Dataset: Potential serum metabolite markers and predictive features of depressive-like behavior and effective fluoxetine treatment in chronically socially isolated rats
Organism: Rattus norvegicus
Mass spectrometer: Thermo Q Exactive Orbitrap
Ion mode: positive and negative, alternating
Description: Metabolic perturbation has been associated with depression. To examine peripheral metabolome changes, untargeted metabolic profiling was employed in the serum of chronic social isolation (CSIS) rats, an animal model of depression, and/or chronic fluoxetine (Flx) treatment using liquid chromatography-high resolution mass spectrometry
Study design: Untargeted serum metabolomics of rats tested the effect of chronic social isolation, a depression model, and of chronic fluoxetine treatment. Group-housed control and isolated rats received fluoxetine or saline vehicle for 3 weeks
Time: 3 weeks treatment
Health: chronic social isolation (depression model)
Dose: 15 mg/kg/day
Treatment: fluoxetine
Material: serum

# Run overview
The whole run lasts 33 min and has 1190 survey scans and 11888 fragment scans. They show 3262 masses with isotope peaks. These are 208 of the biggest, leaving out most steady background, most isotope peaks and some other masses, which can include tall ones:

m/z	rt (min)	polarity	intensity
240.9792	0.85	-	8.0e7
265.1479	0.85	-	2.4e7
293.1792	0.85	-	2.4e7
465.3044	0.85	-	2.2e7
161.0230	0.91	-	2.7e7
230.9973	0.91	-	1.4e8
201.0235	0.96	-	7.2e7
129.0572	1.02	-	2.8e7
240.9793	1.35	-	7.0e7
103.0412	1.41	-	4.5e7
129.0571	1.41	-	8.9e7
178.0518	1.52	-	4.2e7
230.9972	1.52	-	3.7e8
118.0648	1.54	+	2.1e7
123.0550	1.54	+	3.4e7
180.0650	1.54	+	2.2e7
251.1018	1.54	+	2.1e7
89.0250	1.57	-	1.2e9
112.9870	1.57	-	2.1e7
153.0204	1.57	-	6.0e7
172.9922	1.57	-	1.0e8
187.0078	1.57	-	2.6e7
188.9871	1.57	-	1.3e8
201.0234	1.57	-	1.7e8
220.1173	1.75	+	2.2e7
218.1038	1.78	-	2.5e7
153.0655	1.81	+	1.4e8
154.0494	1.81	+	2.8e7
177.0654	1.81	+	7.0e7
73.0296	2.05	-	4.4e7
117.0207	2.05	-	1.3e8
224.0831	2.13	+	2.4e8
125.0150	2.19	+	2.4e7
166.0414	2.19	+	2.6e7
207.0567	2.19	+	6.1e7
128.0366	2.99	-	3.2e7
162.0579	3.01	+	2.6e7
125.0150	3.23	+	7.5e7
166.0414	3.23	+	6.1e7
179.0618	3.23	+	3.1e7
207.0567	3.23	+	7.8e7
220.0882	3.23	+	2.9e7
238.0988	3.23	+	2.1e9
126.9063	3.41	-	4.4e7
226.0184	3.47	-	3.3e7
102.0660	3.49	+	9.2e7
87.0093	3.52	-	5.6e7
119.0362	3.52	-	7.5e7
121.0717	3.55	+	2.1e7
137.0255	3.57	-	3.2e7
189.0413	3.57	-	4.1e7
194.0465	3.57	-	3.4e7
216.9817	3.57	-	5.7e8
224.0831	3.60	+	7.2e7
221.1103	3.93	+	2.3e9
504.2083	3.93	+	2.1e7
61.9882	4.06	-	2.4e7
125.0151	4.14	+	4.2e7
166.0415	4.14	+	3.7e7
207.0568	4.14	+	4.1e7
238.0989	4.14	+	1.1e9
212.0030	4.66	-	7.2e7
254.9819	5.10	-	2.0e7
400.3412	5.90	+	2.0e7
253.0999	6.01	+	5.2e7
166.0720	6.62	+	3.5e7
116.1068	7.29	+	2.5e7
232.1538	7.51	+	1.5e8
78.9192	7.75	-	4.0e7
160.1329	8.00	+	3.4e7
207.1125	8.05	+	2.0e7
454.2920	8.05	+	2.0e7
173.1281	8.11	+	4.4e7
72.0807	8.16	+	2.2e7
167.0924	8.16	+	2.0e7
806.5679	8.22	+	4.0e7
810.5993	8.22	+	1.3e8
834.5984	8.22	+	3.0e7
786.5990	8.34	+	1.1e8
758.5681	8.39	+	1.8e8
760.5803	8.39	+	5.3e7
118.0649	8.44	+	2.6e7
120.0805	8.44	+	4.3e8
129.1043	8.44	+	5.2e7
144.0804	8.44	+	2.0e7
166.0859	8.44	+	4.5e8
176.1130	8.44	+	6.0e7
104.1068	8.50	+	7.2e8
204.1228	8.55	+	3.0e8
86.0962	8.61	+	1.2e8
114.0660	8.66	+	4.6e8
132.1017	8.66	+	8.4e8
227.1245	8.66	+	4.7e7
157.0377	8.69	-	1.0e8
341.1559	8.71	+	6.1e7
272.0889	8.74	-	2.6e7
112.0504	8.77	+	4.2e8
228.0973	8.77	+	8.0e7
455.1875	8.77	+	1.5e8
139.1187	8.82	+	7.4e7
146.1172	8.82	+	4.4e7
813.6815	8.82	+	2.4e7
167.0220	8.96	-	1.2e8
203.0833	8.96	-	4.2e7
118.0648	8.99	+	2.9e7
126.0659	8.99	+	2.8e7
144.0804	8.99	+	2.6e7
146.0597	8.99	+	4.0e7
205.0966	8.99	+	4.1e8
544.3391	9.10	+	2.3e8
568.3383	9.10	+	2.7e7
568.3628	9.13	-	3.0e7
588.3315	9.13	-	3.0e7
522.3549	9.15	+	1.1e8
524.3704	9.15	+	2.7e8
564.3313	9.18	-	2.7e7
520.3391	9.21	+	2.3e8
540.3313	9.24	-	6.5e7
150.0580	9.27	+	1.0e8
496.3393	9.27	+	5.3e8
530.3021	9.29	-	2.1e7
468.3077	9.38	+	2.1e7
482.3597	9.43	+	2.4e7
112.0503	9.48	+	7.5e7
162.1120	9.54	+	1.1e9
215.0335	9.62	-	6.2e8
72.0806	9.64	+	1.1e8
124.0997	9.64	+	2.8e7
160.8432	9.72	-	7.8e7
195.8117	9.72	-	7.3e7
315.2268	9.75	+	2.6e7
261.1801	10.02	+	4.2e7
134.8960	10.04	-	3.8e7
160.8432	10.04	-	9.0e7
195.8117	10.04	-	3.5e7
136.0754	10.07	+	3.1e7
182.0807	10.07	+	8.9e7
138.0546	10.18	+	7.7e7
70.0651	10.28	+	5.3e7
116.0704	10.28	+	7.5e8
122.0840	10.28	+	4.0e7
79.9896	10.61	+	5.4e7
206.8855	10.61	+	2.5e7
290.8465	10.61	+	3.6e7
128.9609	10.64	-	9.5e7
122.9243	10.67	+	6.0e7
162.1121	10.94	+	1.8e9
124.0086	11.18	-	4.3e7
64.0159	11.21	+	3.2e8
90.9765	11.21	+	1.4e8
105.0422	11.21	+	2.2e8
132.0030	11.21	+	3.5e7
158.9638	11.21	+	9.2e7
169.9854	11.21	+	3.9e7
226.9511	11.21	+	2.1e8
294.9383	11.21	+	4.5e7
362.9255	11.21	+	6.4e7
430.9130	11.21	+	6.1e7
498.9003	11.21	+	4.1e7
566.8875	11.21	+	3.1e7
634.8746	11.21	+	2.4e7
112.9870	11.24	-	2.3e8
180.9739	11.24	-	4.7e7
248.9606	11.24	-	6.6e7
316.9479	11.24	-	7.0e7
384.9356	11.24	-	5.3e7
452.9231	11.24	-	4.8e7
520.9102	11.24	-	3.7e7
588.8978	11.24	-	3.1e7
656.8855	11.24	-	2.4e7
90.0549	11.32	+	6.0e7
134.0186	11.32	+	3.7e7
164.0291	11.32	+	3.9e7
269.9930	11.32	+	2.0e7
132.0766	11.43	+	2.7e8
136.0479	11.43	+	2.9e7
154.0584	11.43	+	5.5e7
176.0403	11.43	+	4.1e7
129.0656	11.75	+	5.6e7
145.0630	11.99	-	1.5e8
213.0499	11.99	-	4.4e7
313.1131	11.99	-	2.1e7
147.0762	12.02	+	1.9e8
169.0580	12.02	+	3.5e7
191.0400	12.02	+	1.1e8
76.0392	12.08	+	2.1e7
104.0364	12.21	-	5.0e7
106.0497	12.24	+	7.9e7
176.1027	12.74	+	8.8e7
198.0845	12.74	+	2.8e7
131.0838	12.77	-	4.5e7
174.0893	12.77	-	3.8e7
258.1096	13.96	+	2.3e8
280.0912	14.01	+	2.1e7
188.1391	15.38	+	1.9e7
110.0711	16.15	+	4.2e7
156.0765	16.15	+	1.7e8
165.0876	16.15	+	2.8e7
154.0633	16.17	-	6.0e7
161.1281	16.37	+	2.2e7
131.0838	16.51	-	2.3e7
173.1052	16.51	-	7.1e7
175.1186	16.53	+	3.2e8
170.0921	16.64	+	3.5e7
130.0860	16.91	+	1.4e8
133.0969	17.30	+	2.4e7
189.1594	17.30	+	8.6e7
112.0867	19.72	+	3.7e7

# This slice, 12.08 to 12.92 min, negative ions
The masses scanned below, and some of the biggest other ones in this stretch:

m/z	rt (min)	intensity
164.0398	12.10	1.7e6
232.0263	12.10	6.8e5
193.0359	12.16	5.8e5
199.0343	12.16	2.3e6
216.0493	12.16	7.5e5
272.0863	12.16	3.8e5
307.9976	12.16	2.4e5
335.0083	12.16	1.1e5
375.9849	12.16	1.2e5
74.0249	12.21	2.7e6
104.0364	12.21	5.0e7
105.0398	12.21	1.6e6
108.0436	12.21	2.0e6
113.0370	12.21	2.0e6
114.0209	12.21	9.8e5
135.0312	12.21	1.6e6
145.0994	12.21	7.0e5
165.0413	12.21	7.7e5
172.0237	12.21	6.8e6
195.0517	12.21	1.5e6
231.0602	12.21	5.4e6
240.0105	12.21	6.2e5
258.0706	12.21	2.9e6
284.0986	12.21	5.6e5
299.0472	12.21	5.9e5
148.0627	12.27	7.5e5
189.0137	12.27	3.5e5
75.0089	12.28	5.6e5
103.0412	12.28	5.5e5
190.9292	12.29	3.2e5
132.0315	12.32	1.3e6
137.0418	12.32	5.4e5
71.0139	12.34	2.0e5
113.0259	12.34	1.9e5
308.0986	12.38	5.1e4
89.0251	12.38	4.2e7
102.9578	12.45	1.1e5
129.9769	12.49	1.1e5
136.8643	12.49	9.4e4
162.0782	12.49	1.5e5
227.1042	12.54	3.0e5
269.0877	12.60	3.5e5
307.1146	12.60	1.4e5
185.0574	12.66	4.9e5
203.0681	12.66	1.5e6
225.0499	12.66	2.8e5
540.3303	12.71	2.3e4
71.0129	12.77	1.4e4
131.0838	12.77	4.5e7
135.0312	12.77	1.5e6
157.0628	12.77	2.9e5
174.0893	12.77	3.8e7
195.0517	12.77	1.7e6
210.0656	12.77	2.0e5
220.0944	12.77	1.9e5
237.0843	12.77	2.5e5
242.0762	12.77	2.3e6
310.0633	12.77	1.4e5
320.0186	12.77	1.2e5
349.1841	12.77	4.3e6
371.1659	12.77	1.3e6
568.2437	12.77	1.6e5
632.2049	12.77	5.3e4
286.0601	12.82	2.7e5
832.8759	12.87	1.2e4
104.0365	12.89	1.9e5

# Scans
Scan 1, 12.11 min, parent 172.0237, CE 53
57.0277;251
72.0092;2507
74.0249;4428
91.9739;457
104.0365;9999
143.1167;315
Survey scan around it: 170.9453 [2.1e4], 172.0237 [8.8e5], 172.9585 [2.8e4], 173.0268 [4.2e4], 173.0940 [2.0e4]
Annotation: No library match. No formula scored well.

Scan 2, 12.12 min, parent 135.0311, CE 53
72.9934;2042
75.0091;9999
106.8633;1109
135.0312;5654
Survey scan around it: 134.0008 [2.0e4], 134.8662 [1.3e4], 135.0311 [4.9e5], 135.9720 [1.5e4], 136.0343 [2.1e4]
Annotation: Tentative composition C5H3N4O-. Much of the strong signal is not assigned to this ion.

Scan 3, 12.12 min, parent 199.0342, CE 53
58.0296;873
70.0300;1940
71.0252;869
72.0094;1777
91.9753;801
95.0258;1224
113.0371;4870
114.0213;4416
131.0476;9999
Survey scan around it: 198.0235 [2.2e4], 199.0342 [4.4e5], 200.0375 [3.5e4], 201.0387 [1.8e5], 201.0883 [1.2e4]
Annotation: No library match. No formula scored well.

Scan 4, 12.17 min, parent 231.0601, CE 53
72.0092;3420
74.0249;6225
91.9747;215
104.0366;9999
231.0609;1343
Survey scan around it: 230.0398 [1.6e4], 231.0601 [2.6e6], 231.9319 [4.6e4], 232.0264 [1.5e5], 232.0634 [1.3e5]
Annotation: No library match. No formula scored well.

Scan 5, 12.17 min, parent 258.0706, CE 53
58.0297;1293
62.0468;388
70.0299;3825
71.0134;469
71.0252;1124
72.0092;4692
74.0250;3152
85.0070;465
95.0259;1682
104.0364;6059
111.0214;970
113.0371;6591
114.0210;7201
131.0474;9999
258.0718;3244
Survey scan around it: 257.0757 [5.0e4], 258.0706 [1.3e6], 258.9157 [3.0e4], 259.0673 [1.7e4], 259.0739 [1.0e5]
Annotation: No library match. No formula scored well.

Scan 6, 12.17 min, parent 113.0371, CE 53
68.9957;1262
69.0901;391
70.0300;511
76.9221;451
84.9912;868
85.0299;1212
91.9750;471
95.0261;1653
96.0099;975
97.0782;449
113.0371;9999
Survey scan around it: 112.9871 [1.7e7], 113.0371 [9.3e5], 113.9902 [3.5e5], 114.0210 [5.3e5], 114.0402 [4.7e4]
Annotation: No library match. No formula scored well. Neutral losses: NH3 to 96.0099, H2O to 95.0261. The spectrum may be mixed.

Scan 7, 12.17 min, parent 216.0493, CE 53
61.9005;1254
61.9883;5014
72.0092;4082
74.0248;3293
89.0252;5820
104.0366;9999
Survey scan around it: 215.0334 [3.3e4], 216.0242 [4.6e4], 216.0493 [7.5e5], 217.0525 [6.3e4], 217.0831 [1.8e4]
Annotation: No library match. No formula scored well.

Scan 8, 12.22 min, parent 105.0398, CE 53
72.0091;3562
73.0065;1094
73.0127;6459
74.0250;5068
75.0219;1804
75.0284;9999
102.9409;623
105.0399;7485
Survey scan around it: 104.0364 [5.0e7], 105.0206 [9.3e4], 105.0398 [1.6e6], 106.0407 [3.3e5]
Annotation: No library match. No formula scored well.

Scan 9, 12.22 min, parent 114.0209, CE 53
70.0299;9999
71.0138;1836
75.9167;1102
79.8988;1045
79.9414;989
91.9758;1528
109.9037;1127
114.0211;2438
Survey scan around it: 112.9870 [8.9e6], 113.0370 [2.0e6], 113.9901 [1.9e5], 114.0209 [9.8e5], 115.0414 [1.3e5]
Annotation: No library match. No formula scored well.

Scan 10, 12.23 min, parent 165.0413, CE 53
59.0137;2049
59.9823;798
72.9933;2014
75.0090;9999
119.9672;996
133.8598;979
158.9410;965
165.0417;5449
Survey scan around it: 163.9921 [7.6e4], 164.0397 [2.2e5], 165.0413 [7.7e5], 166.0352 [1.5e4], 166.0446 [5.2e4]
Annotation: Tentative composition C5H10NO3S-. What was isolated is the M+1 isotope of that ion. (p = 0.63)

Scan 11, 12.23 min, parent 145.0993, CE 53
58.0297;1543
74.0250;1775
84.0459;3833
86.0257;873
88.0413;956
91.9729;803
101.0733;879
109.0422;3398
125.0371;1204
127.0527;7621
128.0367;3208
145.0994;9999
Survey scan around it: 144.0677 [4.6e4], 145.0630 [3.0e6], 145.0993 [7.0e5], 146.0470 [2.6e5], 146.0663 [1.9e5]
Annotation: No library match. No formula scored well. The spectrum may be mixed.

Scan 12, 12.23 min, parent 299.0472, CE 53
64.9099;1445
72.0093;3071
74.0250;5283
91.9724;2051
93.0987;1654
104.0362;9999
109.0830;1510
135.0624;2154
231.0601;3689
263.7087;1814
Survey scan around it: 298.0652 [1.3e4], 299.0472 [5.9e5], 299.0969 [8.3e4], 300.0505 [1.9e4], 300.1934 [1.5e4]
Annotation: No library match. No formula scored well.

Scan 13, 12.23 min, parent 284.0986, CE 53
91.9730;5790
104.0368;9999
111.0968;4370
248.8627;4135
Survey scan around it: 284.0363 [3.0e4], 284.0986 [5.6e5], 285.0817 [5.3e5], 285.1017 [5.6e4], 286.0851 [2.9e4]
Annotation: Tentative composition C9H18NO9-. This scan alone may not settle the call. Much of the strong signal is not assigned to this ion.

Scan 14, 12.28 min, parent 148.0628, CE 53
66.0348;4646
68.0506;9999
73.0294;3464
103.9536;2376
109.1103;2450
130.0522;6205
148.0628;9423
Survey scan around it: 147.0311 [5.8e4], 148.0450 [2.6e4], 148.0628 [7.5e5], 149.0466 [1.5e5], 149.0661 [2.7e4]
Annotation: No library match. No formula scored well. Neutral losses: H2O to 130.0522.

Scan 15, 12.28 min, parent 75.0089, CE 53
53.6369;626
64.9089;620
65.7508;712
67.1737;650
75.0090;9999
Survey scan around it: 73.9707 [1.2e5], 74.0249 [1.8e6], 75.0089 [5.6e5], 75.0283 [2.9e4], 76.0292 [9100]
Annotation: Ion formula C2H3O3-; adduct and structure open. This scan alone may not settle the call.

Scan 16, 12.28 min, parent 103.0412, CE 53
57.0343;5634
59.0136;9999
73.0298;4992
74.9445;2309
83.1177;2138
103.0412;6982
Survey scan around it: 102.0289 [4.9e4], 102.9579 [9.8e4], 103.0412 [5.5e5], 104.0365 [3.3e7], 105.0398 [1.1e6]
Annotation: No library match. No formula scored well.

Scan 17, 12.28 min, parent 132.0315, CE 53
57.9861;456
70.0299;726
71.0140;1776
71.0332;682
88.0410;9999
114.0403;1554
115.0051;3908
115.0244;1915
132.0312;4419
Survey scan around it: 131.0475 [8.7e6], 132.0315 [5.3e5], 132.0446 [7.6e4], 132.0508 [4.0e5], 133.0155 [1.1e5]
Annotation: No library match. No formula scored well. Neutral losses: NH3 to 115.0051.

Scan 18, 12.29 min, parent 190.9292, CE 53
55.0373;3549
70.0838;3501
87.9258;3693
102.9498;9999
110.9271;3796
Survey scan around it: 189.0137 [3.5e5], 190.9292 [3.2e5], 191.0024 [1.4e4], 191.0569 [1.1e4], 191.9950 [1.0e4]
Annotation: Likely inorganic or metal-containing ion. (p = 0.65)

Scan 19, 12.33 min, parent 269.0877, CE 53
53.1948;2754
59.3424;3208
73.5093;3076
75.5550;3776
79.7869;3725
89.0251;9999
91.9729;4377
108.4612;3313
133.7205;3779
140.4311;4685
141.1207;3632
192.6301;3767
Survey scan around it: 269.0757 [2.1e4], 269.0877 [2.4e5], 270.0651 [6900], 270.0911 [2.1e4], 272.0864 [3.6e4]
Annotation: Tentative composition C9H17O9-. This scan alone may not settle the call. Much of the strong signal is not assigned to this ion.

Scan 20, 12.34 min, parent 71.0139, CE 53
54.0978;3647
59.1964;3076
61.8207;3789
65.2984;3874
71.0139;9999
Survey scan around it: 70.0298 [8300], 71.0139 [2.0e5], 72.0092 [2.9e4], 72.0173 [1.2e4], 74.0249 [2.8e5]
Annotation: Tentative composition C3H3O2-. This ion alone may not settle the call. Much of the strong signal is not assigned to this ion.

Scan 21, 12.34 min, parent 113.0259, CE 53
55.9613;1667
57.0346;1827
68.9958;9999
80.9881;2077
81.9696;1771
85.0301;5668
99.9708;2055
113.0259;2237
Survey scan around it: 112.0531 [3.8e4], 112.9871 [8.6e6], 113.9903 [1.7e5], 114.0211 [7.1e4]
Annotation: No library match. No formula scored well. The spectrum may be mixed.

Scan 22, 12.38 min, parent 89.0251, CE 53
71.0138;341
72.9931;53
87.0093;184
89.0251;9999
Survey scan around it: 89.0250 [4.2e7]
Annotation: C3H5O3-; most likely C3H6O3 as [M-H]-. No structure assigned. (p = 0.84).
Fragment ions:
  71.0138 C3H3O2-
  72.9931 C2HO3-
  89.0251 C3H5O3- precursor
Possible structures for C3H6O3 [M-H]- (probability):
  Lactic acid, CC(O)C(=O)O (17%)
  1,1-dihydroxypropan-2-one, CC(=O)C(O)O (8%)
  Dihydroxyacetone, O=C(CO)CO (6%)
  prop-2-ene-1,1,2-triol, C=C(O)C(O)O (5%)
  3,3-dihydroxypropanal, O=CCC(O)O (4%)
  something else (60%)

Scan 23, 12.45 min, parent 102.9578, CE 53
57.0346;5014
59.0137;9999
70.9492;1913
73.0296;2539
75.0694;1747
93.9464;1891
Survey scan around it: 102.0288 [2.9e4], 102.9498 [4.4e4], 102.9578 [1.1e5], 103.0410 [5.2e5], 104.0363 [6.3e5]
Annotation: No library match. No formula scored well. The spectrum may be mixed.

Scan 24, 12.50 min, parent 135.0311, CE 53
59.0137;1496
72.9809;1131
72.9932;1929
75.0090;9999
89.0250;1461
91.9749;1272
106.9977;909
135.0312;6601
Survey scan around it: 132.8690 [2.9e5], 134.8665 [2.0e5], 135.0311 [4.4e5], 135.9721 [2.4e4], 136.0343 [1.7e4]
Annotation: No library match. No formula scored well. Neutral losses: CH2O2 to 89.0250.

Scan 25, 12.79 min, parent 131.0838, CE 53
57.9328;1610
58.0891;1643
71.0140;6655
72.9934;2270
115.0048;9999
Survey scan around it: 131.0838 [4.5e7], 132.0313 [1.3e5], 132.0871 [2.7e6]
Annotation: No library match. No formula scored well.

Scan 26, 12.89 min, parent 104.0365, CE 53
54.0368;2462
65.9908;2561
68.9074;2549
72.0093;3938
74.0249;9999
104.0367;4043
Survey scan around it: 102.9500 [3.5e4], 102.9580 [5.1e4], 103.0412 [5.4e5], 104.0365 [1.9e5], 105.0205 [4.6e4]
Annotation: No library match. No formula scored well.

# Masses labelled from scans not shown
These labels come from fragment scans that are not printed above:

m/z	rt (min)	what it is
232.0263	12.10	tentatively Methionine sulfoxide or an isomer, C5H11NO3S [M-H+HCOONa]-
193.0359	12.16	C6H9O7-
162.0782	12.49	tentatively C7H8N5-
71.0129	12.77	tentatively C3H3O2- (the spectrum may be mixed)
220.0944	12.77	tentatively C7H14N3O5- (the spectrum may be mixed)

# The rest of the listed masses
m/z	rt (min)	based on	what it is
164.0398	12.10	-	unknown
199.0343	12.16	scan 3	unknown
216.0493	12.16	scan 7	unknown
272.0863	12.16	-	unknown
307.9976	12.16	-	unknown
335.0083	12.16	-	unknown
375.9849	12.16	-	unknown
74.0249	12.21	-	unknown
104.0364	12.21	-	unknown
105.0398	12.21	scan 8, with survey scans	probably an isotope peak of 104.0364
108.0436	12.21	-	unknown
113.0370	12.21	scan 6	unknown
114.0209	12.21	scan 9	unknown
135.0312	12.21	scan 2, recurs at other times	tentatively C5H3N4O- (the spectrum may be mixed) (perhaps background, or a peak's tail)
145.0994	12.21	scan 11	unknown
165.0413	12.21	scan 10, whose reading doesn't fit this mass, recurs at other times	unknown (perhaps background, or a peak's tail)
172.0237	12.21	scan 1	unknown
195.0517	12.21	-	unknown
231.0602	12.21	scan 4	unknown
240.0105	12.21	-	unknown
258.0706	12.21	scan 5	unknown
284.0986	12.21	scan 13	tentatively C9H18NO9- (the spectrum may be mixed)
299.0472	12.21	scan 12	unknown
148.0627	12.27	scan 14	unknown
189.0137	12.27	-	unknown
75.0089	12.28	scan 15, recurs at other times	probably C2H3O3- (perhaps background, or a peak's tail)
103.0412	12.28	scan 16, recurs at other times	unknown (perhaps background, or a peak's tail)
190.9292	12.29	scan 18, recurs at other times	probably an inorganic or metal-containing ion (perhaps background, or a peak's tail)
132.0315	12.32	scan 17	unknown
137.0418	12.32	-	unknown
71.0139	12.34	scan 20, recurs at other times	tentatively C3H3O2- (the spectrum may be mixed) (perhaps background, or a peak's tail)
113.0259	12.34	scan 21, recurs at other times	unknown (perhaps background, or a peak's tail)
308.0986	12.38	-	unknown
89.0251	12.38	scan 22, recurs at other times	probably C3H6O3 [M-H]- (perhaps background, or a peak's tail)
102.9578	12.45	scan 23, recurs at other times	unknown (perhaps background, or a peak's tail)
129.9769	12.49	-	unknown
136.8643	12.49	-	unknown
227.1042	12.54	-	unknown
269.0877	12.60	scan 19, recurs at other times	tentatively C9H17O9- (the spectrum may be mixed) (perhaps background, or a peak's tail)
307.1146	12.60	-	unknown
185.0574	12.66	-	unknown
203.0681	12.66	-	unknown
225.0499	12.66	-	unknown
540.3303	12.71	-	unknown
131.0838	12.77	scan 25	unknown
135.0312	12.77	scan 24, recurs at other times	unknown (perhaps background, or a peak's tail)
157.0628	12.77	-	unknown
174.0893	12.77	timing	probably [M-H]- of the molecule that gives 220.0944 (tentatively C6H13N3O3)
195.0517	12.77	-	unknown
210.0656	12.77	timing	probably [M+Cl]- of the molecule that gives 220.0944 (tentatively C6H13N3O3)
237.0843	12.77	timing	probably [M+NO3]- of the molecule that gives 220.0944 (tentatively C6H13N3O3)
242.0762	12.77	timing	probably [M-H+HCOONa]- of the molecule that gives 220.0944 (tentatively C6H13N3O3)
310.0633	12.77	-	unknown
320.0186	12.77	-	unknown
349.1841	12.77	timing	probably [2M-H]- of the molecule that gives 220.0944 (tentatively C6H13N3O3)
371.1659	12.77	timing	probably [2M+Na-2H]- of the molecule that gives 220.0944 (tentatively C6H13N3O3)
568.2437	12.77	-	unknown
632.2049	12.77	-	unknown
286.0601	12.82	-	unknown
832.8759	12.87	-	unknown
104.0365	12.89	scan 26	unknown

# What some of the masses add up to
- At 12.77 min, 7 masses probably come from one molecule, C6H13N3O3: 220.0944 [M+HCOO]-, 174.0893 [M-H]-, 210.0656 [M+Cl]-, 237.0843 [M+NO3]-, 242.0762 [M-H+HCOONa]-, 349.1841 [2M-H]- and 371.1659 [2M+Na-2H]-.